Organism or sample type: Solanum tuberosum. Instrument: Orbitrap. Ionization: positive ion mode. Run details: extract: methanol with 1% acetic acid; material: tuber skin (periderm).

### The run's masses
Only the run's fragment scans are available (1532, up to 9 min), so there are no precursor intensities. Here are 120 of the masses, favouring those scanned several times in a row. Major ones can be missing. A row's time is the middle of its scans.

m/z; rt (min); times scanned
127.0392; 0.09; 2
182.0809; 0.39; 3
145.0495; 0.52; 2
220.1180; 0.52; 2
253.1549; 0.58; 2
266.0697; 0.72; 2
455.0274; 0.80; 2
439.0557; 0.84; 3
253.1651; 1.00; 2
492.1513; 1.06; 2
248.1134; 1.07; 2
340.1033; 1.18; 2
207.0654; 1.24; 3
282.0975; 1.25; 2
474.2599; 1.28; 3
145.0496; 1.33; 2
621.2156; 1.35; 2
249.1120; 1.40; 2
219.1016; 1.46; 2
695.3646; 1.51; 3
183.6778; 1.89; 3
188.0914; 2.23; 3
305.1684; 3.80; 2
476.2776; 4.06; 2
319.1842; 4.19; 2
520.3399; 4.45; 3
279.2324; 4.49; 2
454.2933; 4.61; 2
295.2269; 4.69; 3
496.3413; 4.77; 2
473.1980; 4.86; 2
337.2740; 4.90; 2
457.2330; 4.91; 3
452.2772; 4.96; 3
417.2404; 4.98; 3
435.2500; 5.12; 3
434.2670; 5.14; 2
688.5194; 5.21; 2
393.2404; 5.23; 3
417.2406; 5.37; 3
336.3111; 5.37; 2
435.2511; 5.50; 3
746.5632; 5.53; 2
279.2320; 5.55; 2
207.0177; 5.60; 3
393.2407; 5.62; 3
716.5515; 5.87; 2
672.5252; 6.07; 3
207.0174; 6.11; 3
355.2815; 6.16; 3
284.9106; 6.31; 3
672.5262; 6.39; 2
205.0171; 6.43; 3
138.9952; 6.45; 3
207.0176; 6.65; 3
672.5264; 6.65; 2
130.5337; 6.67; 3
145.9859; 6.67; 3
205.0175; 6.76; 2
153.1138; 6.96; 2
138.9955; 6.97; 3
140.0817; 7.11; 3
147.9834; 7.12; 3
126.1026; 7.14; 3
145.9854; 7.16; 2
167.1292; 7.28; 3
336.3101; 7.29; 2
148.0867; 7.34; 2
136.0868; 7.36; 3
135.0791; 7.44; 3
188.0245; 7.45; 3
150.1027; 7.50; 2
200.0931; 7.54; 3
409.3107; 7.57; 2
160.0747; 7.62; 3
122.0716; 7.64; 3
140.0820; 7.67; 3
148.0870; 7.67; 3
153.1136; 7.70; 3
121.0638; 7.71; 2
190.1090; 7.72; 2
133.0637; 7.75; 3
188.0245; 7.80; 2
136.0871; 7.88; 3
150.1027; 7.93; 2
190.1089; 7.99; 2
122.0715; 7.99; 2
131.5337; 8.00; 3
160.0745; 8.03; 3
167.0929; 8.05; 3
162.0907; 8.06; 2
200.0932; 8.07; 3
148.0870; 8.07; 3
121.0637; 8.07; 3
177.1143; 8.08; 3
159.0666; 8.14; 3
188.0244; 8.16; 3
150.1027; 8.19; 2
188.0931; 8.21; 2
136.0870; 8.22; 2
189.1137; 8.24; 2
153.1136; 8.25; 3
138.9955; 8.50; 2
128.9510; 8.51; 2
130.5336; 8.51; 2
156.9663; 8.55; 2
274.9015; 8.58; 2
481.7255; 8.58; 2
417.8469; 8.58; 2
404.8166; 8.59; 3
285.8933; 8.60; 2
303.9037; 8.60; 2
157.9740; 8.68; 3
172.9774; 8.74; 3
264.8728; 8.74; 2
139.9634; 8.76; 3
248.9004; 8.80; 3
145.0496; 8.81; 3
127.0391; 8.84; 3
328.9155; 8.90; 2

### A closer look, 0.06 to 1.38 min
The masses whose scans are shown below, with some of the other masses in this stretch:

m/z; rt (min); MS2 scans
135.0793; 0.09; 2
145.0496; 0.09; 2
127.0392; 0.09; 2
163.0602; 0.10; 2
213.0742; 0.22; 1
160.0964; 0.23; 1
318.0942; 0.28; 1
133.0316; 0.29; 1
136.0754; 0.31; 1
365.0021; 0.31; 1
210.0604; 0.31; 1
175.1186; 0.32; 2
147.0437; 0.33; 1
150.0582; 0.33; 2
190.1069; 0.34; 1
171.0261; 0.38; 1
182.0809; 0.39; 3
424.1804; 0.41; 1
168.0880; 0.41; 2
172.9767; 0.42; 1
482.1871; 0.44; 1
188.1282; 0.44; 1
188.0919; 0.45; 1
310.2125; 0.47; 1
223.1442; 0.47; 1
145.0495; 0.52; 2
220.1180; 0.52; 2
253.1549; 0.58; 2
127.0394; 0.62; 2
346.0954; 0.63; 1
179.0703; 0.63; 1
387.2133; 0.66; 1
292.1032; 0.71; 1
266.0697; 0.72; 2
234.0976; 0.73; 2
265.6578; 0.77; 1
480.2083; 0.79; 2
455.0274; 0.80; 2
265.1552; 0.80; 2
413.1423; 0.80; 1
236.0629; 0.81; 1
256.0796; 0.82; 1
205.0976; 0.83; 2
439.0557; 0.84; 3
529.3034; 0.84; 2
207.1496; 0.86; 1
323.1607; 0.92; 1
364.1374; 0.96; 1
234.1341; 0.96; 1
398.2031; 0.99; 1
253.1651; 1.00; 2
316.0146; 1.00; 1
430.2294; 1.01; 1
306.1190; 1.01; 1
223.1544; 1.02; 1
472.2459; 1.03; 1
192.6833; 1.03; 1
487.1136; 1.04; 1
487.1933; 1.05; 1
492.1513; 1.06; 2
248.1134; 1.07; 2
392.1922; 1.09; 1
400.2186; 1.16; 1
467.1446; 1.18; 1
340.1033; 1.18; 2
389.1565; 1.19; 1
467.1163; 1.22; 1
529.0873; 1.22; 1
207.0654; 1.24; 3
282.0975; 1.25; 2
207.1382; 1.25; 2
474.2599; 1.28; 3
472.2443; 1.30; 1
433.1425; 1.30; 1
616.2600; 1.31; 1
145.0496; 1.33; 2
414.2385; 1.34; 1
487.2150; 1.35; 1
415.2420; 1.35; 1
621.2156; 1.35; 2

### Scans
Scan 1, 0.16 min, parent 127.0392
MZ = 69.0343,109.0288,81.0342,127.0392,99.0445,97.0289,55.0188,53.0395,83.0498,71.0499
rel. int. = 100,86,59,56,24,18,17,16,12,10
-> Ion formula C6H7O3+; adduct and structure open. Estimated probability 1.00.
Annotated peaks: 53.0395 = C4H5+ | 55.0188 = C3H3O+ | 69.0343 = C4H5O+ | 71.0499 = C4H7O+ | 81.0342 = C5H5O+ | 83.0498 = C5H7O+ | 97.0289 = C5H5O2+ | 99.0445 = C5H7O2+ | 109.0288 = C6H5O2+ | 127.0392 = C6H7O3+ precursor

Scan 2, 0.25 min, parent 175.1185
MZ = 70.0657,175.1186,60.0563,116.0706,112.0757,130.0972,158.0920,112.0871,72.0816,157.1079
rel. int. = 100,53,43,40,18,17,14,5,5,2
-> C6H14N4O2, seen as [M+H]+. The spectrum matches Arginine, N=C(N)NCCCC(N)C(=O)O (MSI level 2). Class: Carboxylic acids and derivatives.
Annotated peaks: 70.0657 = C4H8N+ | 72.0816 = C4H10N+ | 112.0871 = C5H10N3+ | 116.0706 = C5H10NO2+ | 130.0972 = C5H12N3O+ | 157.1079 = C6H13N4O+ | 158.0920 = C6H12N3O2+ | 175.1186 = C6H15N4O2+ precursor

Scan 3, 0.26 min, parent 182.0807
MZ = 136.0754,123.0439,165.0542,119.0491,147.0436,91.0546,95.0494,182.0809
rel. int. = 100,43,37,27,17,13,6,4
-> Ion formula C9H12NO3+; adduct and structure open. Estimated probability 1.00. Likely class: Carboxylic acids and derivatives.
Annotated peaks: 91.0546 = C7H7+ | 95.0494 = C6H7O+ | 119.0491 = C8H7O+ | 123.0439 = C7H7O2+ | 136.0754 = C8H10NO+ | 147.0436 = C9H7O2+ | 165.0542 = C9H9O3+ | 182.0809 = C9H12NO3+ precursor

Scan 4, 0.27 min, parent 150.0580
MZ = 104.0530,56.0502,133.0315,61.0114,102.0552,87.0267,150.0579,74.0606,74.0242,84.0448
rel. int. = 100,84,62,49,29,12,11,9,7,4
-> Methionine, C5H11NO2S, [M+H]+, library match (level 2). SMILES C(=O)(O)C(N)CCSC. (Organic acids and derivatives / Carboxylic acids and derivatives).
Annotated peaks: 56.0502 = C3H6N+ | 61.0114 = C2H5S+ | 74.0242 = C2H4NO2+ | 74.0606 = C3H8NO+ | 84.0448 = C4H6NO+ | 87.0267 = C4H7S+ | 102.0552 = C4H8NO2+ | 104.0530 = C4H10NS+ | 133.0315 = C5H9O2S+ | 150.0579 = C5H12NO2S+ precursor

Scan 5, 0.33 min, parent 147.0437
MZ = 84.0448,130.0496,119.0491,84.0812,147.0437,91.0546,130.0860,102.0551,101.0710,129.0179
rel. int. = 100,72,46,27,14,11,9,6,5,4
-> Mass differences fit CO to 119.0491. Fragments with one fitting formula: 91.0546 C7H7+, 84.0812 C5H10N+, 84.0448 C4H6NO+.

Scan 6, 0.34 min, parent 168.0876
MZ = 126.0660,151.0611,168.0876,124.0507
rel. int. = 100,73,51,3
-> C6H10N5O+; most likely C6H9N5O as [M+H]+. No structure assigned. Estimated probability 0.99. Likely class: Diazines.
Annotated peaks: 126.0660 = C5H8N3O+ | 151.0611 = C6H7N4O+ | 168.0876 = C6H10N5O+ precursor

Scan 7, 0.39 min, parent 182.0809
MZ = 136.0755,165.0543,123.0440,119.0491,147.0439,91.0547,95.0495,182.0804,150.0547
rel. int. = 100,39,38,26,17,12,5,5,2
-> Ion formula C9H12NO3+; adduct and structure open. Estimated probability 1.00. Likely class: Carboxylic acids and derivatives.
Annotated peaks: 91.0547 = C7H7+ | 95.0495 = C6H7O+ | 119.0491 = C8H7O+ | 123.0440 = C7H7O2+ | 136.0755 = C8H10NO+ | 147.0439 = C9H7O2+ | 165.0543 = C9H9O3+ | 182.0804 = C9H12NO3+ precursor

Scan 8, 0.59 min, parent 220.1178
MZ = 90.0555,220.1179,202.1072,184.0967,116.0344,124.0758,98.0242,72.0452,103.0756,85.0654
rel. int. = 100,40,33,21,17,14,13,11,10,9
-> [M+H]+ of pantothenic acid (C9H17NO5); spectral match. CC(C)(CO)C(O)C(=O)NCCC(=O)O. Class: Organic oxygen compounds > Organooxygen compounds.
Annotated peaks: 72.0452 = C3H6NO+ | 85.0654 = C5H9O+ | 90.0555 = C3H8NO2+ | 98.0242 = C4H4NO2+ | 103.0756 = C5H11O2+ | 116.0344 = C4H6NO3+ | 124.0758 = C7H10NO+ | 184.0967 = C9H14NO3+ | 202.1072 = C9H16NO4+ | 220.1179 = C9H18NO5+ precursor

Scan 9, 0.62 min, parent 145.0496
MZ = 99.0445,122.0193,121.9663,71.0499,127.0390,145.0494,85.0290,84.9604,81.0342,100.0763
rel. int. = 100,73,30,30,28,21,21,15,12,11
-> Ion formula C6H9O4+; adduct and structure open. Estimated probability 1.00.
Annotated peaks: 71.0499 = C4H7O+ | 81.0342 = C5H5O+ | 85.0290 = C4H5O2+ | 99.0445 = C5H7O2+ | 127.0390 = C6H7O3+ | 145.0494 = C6H9O4+ precursor

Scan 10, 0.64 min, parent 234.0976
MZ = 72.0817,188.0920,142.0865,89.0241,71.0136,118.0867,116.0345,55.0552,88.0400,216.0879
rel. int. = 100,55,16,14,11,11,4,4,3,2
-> C9H16NO6+; most likely C9H15NO6 as [M+H]+. No structure assigned. Estimated probability 1.00. Likely class: Carboxylic acids and derivatives.
Annotated peaks: 71.0136 = C3H3O2+ | 72.0817 = C4H10N+ | 89.0241 = C3H5O3+ | 116.0345 = C4H6NO3+ | 118.0867 = C5H12NO2+ | 142.0865 = C7H12NO2+ | 188.0920 = C8H14NO4+
Ranked candidates for C9H15NO6 [M+H]+: CC(C)C(NC(=O)CC(O)C(=O)O)C(=O)O 0.45 | CC(C)C(NC(=O)C(O)CC(=O)O)C(=O)O 0.26 | something else 0.29

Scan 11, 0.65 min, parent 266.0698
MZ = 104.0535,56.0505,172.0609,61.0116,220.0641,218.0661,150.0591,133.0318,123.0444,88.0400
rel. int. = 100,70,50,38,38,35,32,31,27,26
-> [M+H]+ of C9H15NO6S; best candidate, uncertain: CSCCC(NC(=O)CC(O)C(=O)O)C(=O)O. Estimated probability 0.51. Likely class: Carboxylic acids and derivatives.
Annotated peaks: 56.0505 = C3H6N+ | 61.0116 = C2H5S+ | 88.0400 = C3H6NO2+ | 104.0535 = C4H10NS+ | 123.0444 = C7H7O2+ | 133.0318 = C5H9O2S+ | 150.0591 = C5H12NO2S+ | 172.0609 = C7H10NO4+ | 218.0661 = C8H12NO6+ | 220.0641 = C8H14NO4S+
Ranked candidates for C9H15NO6S [M+H]+: CSCCC(NC(=O)CC(O)C(=O)O)C(=O)O 0.51 | CSCCC(NC(=O)C(O)CC(=O)O)C(=O)O 0.14 | something else 0.35

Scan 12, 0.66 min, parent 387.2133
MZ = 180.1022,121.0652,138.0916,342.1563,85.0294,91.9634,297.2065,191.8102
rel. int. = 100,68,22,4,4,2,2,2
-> C18H31N2O7+; most likely C18H27NO7 as [M+NH4]+. No structure assigned. Estimated probability 0.74.
Annotated peaks: 85.0294 = C4H5O2+ | 121.0652 = C8H9O+ | 138.0916 = C8H12NO+ | 180.1022 = C10H14NO2+ | 342.1563 = C16H24NO7+

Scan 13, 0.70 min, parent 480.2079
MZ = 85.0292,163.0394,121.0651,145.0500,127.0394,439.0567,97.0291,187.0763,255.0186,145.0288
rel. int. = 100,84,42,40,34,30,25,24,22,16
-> Ion formula C20H34NO12+; adduct and structure open. Estimated probability 1.00.
Annotated peaks: 85.0292 = C4H5O2+ | 97.0291 = C5H5O2+ | 121.0651 = C8H9O+ | 127.0394 = C6H7O3+ | 145.0288 = C9H5O2+ | 145.0500 = C6H9O4+ | 163.0394 = C9H7O3+ | 187.0763 = C12H11O2+

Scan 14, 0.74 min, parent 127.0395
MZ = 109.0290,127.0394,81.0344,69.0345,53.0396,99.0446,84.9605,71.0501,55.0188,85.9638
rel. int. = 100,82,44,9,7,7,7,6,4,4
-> Ion formula C6H7O3+; adduct and structure open. Estimated probability 1.00.
Annotated peaks: 53.0396 = C4H5+ | 69.0345 = C4H5O+ | 71.0501 = C4H7O+ | 81.0344 = C5H5O+ | 99.0446 = C5H7O2+ | 109.0290 = C6H5O2+ | 127.0394 = C6H7O3+ precursor

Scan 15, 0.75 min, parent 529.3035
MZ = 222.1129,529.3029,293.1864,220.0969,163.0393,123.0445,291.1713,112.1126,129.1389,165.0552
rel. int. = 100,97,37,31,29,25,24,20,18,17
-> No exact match. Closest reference: Kukoamine B, NCCCN(CCCCNCCCNC(=O)CCc1ccc(O)c(O)c1)C(=O)CCc1ccc(O)c(O)c1 ([M+H]+ 531.3177), shifted by -2.0157 (-H2). That gives C28H40N4O6 ([M+H]+). The link is tentative.
Annotated peaks: 112.1126 = C7H14N+ | 123.0445 = C7H7O2+ | 129.1389 = C7H17N2+ | 163.0393 = C9H7O3+ | 165.0552 = C9H9O3+ | 220.0969 = C12H14NO3+ | 222.1129 = C12H16NO3+ | 291.1713 = C16H23N2O3+ | 293.1864 = C16H25N2O3+ | 529.3029 = C28H41N4O6+ precursor

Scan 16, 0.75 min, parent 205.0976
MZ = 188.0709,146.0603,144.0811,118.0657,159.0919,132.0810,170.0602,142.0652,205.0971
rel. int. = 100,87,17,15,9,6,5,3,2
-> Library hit: Tryptophan; C11H12N2O2; [M+H]+; NC(Cc1c[nH]c2ccccc12)C(=O)O. Could also be O=C(O)CNCc1c[nH]c2ccccc12. Belongs to Organoheterocyclic compounds > Indoles and derivatives.
Annotated peaks: 118.0657 = C8H8N+ | 132.0810 = C9H10N+ | 142.0652 = C10H8N+ | 144.0811 = C10H10N+ | 146.0603 = C9H8NO+ | 159.0919 = C10H11N2+ | 170.0602 = C11H8NO+ | 188.0709 = C11H10NO2+ | 205.0971 = C11H13N2O2+ precursor

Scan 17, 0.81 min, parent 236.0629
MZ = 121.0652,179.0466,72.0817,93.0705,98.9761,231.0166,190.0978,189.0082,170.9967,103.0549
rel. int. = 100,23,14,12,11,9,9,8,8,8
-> No confident match or formula.

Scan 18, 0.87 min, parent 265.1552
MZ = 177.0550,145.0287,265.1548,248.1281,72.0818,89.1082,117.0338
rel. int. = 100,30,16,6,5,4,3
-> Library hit: Feruloylputrescine; C14H20N2O3; [M+H]+; COc1cc(C=CC(=O)NCCCCN)ccc1O. Stereochemistry is not determined. Compound class: Cinnamic acids and derivatives.
Annotated peaks: 72.0818 = C4H10N+ | 89.1082 = C4H13N2+ | 117.0338 = C8H5O+ | 145.0287 = C9H5O2+ | 177.0550 = C10H9O3+ feruloyl acylium | 248.1281 = C14H18NO3+ | 265.1548 = C14H21N2O3+ precursor

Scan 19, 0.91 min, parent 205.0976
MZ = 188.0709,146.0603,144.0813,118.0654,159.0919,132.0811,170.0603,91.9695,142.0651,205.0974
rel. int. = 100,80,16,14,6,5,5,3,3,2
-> [M+H]+ of Tryptophan (C11H12N2O2); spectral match. NC(Cc1c[nH]c2ccccc12)C(=O)O Alternative with the same formula: O=C(O)CNCc1c[nH]c2ccccc12. Class: Organoheterocyclic compounds / Indoles and derivatives.
Annotated peaks: 118.0654 = C8H8N+ | 132.0811 = C9H10N+ | 142.0651 = C10H8N+ | 144.0813 = C10H10N+ | 146.0603 = C9H8NO+ | 159.0919 = C10H11N2+ | 170.0603 = C11H8NO+ | 188.0709 = C11H10NO2+ | 205.0974 = C11H13N2O2+ precursor

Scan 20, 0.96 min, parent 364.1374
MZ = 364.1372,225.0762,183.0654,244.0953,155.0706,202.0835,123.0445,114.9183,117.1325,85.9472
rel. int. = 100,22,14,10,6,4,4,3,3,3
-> Ion formula probably C16H23NNaO7+. This scan alone may not settle the call. Estimated probability 0.67.
Annotated peaks: 123.0445 = C7H7O2+ | 155.0706 = C8H11O3+ | 183.0654 = C9H11O4+ | 202.0835 = C10H13NNaO2+ | 225.0762 = C11H13O5+ | 244.0953 = C12H15NNaO3+ | 364.1372 = C16H23NNaO7+ precursor
Ranked candidates for C16H23NO7 [M+Na]+: COc1cc(C=CCNC(C=O)C(O)C(O)C(O)CO)ccc1O 0.13 | something else 0.87

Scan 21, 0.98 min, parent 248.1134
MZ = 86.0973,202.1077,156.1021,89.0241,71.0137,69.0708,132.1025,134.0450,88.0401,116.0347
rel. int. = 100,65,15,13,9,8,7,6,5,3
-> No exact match. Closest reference: 2-(3-carboxypropanoylamino)-3-methylpentanoic acid, CCC(C)C(NC(=O)CCC(=O)O)C(=O)O ([M+H]+ 232.1179), shifted by +15.9949 (+O). Ion C10H18NO6+, neutral C10H17NO6. The link is tentative.
Annotated peaks: 69.0708 = C5H9+ | 71.0137 = C3H3O2+ | 86.0973 = C5H12N+ | 88.0401 = C3H6NO2+ | 89.0241 = C3H5O3+ | 116.0347 = C4H6NO3+ | 132.1025 = C6H14NO2+ | 134.0450 = C4H8NO4+ | 202.1077 = C9H16NO4+

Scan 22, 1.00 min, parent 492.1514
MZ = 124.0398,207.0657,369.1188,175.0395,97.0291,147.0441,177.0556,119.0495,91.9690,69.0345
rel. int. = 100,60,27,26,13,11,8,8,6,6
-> C23H26NO11+; most likely C23H25NO11 as [M+H]+. No structure assigned. Estimated probability 0.95. Likely class: Cinnamic acids and derivatives.
Annotated peaks: 69.0345 = C4H5O+ | 97.0291 = C5H5O2+ | 119.0495 = C8H7O+ | 124.0398 = C6H6NO2+ | 147.0441 = C9H7O2+ | 175.0395 = C10H7O3+ | 177.0556 = C10H9O3+ | 207.0657 = C11H11O4+ | 369.1188 = C17H21O9+
Ranked candidates for C23H25NO11 [M+H]+: COc1cc(C=CC(=O)OCC2OC(OC(=O)c3cccnc3)C(O)C(O)C2O)cc(OC)c1O (in silico) 0.21 | something else 0.79

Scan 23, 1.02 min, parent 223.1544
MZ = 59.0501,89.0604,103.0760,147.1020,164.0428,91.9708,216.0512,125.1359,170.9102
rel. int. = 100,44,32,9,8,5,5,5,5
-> Likely Tetraglyme, COCCOCCOCCOCCOC or a close isomer (C10H22O5, [M+H]+). Estimated probability 0.72. Likely class: Organooxygen compounds.
Annotated peaks: 59.0501 = C3H7O+ | 89.0604 = C4H9O2+ | 103.0760 = C5H11O2+ | 147.1020 = C7H15O3+
Ranked candidates for C10H22O5 [M+H]+: Tetraglyme, COCCOCCOCCOCCOC 0.39 | CC(O)COC(C)COCCOCCO (in silico) 0.04 | something else 0.57

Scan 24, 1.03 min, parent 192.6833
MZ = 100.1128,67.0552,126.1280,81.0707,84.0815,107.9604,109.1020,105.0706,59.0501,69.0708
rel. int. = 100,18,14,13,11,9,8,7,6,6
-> Unknown.

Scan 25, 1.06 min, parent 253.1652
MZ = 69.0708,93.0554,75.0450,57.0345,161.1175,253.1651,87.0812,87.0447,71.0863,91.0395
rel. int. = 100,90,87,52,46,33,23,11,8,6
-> C11H25O6+; most likely C11H24O6 as [M+H]+. No structure assigned. Estimated probability 0.99. Likely class: Glycerolipids.
Annotated peaks: 57.0345 = C3H5O+ | 69.0708 = C5H9+ | 71.0863 = C5H11+ | 75.0450 = C3H7O2+ | 87.0447 = C4H7O2+ | 87.0812 = C5H11O+ | 91.0395 = C3H7O3+ | 93.0554 = C3H9O3+ | 161.1175 = C8H17O3+ | 253.1651 = C11H25O6+ precursor
Ranked candidates for C11H24O6 [M+H]+: CC(C)(COCC(O)CO)COCC(O)CO 0.18 | 3-[5-(2,3-dihydroxypropoxy)pentoxy]propane-1,2-diol, OCC(O)COCCCCCOCC(O)CO 0.13 | 3-[2-(2,3-dihydroxypropoxymethyl)butoxy]propane-1,2-diol, CCC(COCC(O)CO)COCC(O)CO 0.07 | something else 0.62

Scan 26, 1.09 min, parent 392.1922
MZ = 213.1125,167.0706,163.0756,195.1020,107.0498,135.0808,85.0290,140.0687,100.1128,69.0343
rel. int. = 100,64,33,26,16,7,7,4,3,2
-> [M+NH4]+ of C17H26O9; a weak lead is Dihydrosyringin, COc1cc(CCCO)cc(OC)c1OC1OC(CO)C(O)C(O)C1O or something close to it. Estimated probability 0.60. Likely class: Organooxygen compounds.
Annotated peaks: 85.0290 = C4H5O2+ | 107.0498 = C7H7O+ | 135.0808 = C9H11O+ | 163.0756 = C10H11O2+ | 167.0706 = C9H11O3+ | 195.1020 = C11H15O3+ | 213.1125 = C11H17O4+

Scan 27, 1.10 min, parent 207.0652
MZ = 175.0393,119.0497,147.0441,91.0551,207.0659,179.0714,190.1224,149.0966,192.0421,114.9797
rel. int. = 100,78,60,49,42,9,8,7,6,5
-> Ion formula C11H11O4+; adduct and structure open. Estimated probability 1.00. Likely class: Cinnamic acids and derivatives.
Annotated peaks: 91.0551 = C7H7+ | 119.0497 = C8H7O+ | 147.0441 = C9H7O2+ | 175.0393 = C10H7O3+ | 179.0714 = C10H11O3+ | 207.0659 = C11H11O4+ precursor

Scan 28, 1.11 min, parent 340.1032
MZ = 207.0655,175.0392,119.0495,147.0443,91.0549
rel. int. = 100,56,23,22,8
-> Ion formula C15H18NO8+; adduct and structure open. Estimated probability 1.00.
Annotated peaks: 91.0549 = C7H7+ | 119.0495 = C8H7O+ | 147.0443 = C9H7O2+ | 175.0392 = C10H7O3+ | 207.0655 = C11H11O4+

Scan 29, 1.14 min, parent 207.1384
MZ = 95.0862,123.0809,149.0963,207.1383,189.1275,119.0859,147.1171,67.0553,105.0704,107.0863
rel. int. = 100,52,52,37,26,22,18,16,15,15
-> Ion formula C13H19O2+; adduct and structure open. Estimated probability 1.00.
Annotated peaks: 67.0553 = C5H7+ | 95.0862 = C7H11+ | 105.0704 = C8H9+ | 107.0863 = C8H11+ | 119.0859 = C9H11+ | 123.0809 = C8H11O+ | 147.1171 = C11H15+ | 149.0963 = C10H13O+ | 189.1275 = C13H17O+ | 207.1383 = C13H19O2+ precursor

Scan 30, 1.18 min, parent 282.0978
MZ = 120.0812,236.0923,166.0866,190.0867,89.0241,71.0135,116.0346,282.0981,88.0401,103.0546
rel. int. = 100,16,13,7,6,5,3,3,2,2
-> C13H16NO6+; most likely C13H15NO6 as [M+H]+. No structure assigned. Estimated probability 0.99. Likely class: Carboxylic acids and derivatives.
Annotated peaks: 71.0135 = C3H3O2+ | 89.0241 = C3H5O3+ | 120.0812 = C8H10N+ | 166.0866 = C9H12NO2+ | 190.0867 = C11H12NO2+ | 236.0923 = C12H14NO4+ | 282.0981 = C13H16NO6+ precursor
Ranked candidates for C13H15NO6 [M+H]+: O=C(CC(O)C(=O)O)NC(Cc1ccccc1)C(=O)O (in silico) 0.18 | O=C(O)CC(O)C(=O)NC(Cc1ccccc1)C(=O)O (in silico) 0.05 | something else 0.77

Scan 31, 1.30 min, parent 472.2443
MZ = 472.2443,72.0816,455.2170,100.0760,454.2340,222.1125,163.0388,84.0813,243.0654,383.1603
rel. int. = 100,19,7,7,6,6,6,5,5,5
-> C25H34N3O6+; most likely C25H33N3O6 as [M+H]+. No structure assigned. Estimated probability 0.95.
Annotated peaks: 72.0816 = C4H10N+ | 84.0813 = C5H10N+ | 100.0760 = C5H10NO+ | 163.0388 = C9H7O3+ | 222.1125 = C12H16NO3+ | 243.0654 = C14H11O4+ | 383.1603 = C21H23N2O5+ | 454.2340 = C25H32N3O5+ | 455.2170 = C25H31N2O6+ | 472.2443 = C25H34N3O6+ precursor
Ranked candidates for C25H33N3O6 [M+H]+: O=C1CCc2cc(O)c(O)cc2C(c2ccc(O)c(O)c2)CC(=O)NCCCCNCCCN1 0.45 | O=C1CCc2cc(O)c(O)c(c2)Oc2cc(ccc2O)CCC(=O)NCCCNCCCCN1 (in silico) 0.03 | something else 0.52

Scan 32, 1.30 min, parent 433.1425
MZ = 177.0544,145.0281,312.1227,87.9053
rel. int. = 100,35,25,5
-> C21H25N2O6S+; most likely C21H24N2O6S as [M+H]+. No structure assigned. Estimated probability 0.97.
Annotated peaks: 145.0281 = C9H5O2+ | 177.0544 = C10H9O3+ | 312.1227 = C18H18NO4+
Ranked candidates for C21H24N2O6S [M+H]+: COc1cc(C=CC(=O)NCC(SCC(N)C(=O)O)c2ccc(O)cc2)ccc1O (in silico) 0.12 | something else 0.88

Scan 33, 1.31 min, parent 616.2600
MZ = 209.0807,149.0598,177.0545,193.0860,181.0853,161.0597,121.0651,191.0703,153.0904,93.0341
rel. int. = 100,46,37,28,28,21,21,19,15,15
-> [M+NH4]+ of C28H38O14; a weak lead is COc1cc(C=CCO)cc(OC)c1OC(CO)C(O)c1cc(OC)c(OC2OC(CO)C(O)C(O)C2O)c(OC)c1 or something close to it. Estimated probability 0.52. Likely class: Lignan glycosides.
Annotated peaks: 93.0341 = C6H5O+ | 121.0651 = C8H9O+ | 149.0598 = C9H9O2+ | 153.0904 = C9H13O2+ | 161.0597 = C10H9O2+ | 177.0545 = C10H9O3+ | 181.0853 = C10H13O3+ | 191.0703 = C11H11O3+ | 193.0860 = C11H13O3+ | 209.0807 = C11H13O4+
Ranked candidates for C28H38O14 [M+NH4]+: COc1cc(C=CCO)cc(OC)c1OC(CO)C(O)c1cc(OC)c(OC2OC(CO)C(O)C(O)C2O)c(OC)c1 0.11 | COc1cc(C(O)C(COC2OC(CO)C(O)C(O)C2O)Oc2c(OC)cc(C=CCO)cc2OC)cc(OC)c1O 0.09 | COc1cc(C(O)C(CO)Oc2c(OC)cc(C=CCOC3OC(CO)C(O)C(O)C3O)cc2OC)cc(OC)c1O 0.04 | COc1cc(C(O)C(COC2C(O)OC(CO)C(O)C2O)Oc2c(OC)cc(C=CCO)cc2OC)cc(OC)c1O 0.03 | something else 0.73

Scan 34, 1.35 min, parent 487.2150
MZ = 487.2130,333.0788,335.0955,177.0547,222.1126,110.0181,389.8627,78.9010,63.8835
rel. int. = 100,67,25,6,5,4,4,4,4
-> C21H36NaO11+; most likely C21H36O11 as [M+Na]+. No structure assigned. Estimated probability 0.93. Likely class: Fatty Acyls.
Annotated peaks: 177.0547 = C10H9O3+ | 333.0788 = C11H18NaO10+ | 335.0955 = C11H20NaO10+ | 487.2130 = C21H36NaO11+ precursor

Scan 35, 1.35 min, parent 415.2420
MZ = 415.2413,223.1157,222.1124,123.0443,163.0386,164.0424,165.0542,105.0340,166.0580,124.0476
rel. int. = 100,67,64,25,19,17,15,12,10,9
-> C23H32N3O4+; most likely C23H31N3O4 as [M+H]+. No structure assigned. The selected precursor is its M+1 isotope peak. Estimated probability 0.81.

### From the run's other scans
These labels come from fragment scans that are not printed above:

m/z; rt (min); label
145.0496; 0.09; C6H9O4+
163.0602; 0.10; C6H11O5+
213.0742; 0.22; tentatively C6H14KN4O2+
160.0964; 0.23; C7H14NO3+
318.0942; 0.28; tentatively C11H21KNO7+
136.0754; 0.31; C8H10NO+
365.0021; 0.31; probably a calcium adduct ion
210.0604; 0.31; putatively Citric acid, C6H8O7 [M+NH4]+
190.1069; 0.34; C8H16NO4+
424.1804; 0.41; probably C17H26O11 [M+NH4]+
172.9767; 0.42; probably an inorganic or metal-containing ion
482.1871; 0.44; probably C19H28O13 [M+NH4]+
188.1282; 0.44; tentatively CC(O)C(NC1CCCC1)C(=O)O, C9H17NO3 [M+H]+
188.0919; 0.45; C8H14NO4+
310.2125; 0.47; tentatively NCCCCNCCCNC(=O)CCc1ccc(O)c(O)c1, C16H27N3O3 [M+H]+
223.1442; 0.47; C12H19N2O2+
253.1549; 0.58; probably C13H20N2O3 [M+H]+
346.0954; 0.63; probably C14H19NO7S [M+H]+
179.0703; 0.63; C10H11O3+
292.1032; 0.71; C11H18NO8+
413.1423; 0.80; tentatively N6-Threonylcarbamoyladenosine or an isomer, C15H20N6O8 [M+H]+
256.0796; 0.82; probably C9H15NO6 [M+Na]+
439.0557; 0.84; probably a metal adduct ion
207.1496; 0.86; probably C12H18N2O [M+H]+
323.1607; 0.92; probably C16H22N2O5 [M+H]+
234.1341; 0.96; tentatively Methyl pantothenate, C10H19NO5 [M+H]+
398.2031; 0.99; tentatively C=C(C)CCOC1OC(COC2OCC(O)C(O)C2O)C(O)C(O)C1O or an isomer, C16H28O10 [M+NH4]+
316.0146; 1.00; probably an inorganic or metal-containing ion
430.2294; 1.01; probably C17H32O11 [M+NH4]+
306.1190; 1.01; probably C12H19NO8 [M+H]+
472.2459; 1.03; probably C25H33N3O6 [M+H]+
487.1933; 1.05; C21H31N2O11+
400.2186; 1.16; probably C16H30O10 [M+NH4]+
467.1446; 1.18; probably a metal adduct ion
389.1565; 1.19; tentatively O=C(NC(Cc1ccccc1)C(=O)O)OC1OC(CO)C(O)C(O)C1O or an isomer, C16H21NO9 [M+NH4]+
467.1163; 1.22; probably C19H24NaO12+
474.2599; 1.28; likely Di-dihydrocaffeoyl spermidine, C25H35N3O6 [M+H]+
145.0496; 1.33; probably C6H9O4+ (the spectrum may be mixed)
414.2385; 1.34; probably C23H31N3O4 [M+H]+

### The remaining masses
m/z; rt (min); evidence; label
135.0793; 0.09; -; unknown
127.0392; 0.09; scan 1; C6H7O3+
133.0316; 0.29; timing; probably [M+H-NH3]+ of the molecule that gives 150.0582 (putatively Methionine)
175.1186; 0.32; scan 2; putatively Arginine, C6H14N4O2 [M+H]+
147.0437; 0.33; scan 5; unknown
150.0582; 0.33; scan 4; putatively Methionine, C5H11NO2S [M+H]+
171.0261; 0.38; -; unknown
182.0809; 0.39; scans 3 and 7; C9H12NO3+
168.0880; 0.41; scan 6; probably C6H9N5O [M+H]+
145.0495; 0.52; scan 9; C6H9O4+
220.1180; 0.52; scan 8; putatively pantothenic acid, C9H17NO5 [M+H]+
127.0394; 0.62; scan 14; C6H7O3+
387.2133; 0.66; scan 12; probably C18H27NO7 [M+NH4]+
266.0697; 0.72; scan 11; tentatively CSCCC(NC(=O)CC(O)C(=O)O)C(=O)O, C9H15NO6S [M+H]+
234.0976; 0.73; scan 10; probably C9H15NO6 [M+H]+
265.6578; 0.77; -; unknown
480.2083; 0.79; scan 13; C20H34NO12+
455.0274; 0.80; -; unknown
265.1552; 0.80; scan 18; putatively Feruloylputrescine, C14H20N2O3 [M+H]+
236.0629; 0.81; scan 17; unknown
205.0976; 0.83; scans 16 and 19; putatively Tryptophan or an isomer, C11H12N2O2 [M+H]+
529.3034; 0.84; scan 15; probably C28H40N4O6 [M+H]+
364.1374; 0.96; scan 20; tentatively C16H23NNaO7+
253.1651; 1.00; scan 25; probably C11H24O6 [M+H]+
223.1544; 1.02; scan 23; likely Tetraglyme or an isomer, C10H22O5 [M+H]+, usually a lab contaminant
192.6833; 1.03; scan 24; unknown
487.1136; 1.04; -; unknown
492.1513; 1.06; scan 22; probably C23H25NO11 [M+H]+
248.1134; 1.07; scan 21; probably C10H17NO6 [M+H]+
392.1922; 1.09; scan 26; tentatively Dihydrosyringin or an isomer, C17H26O9 [M+NH4]+
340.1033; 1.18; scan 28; C15H18NO8+
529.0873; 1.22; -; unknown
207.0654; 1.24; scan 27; C11H11O4+
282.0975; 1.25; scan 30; probably C13H15NO6 [M+H]+
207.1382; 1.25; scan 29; C13H19O2+
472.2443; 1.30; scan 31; probably C25H33N3O6 [M+H]+
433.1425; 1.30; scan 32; probably C21H24N2O6S [M+H]+
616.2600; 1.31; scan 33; tentatively COc1cc(C=CCO)cc(OC)c1OC(CO)C(O)c1cc(OC)c(OC2OC(CO)C(O)C(O)C2O)c(OC)c1 or an isomer, C28H38O14 [M+NH4]+
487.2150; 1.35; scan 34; probably C21H36O11 [M+Na]+
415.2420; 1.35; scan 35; perhaps an isotope peak of C23H32N3O4+
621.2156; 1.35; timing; probably [M+Na]+ of the molecule that gives 616.2600 (C28H38O14)

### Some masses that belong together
- At 0.33 min, 2 masses probably come from one molecule, putatively Methionine (C5H11NO2S): 150.0582 [M+H]+ and 133.0316 [M+H-NH3]+.
- At 1.31 min, 2 masses probably come from one molecule, tentatively COc1cc(C=CCO)cc(OC)c1OC(CO)C(O)c1cc(OC)c(OC2OC(CO)C(O)C(O)C2O)c(OC)c1 or an isomer (C28H38O14): 616.2600 [M+NH4]+ and 621.2156 [M+Na]+.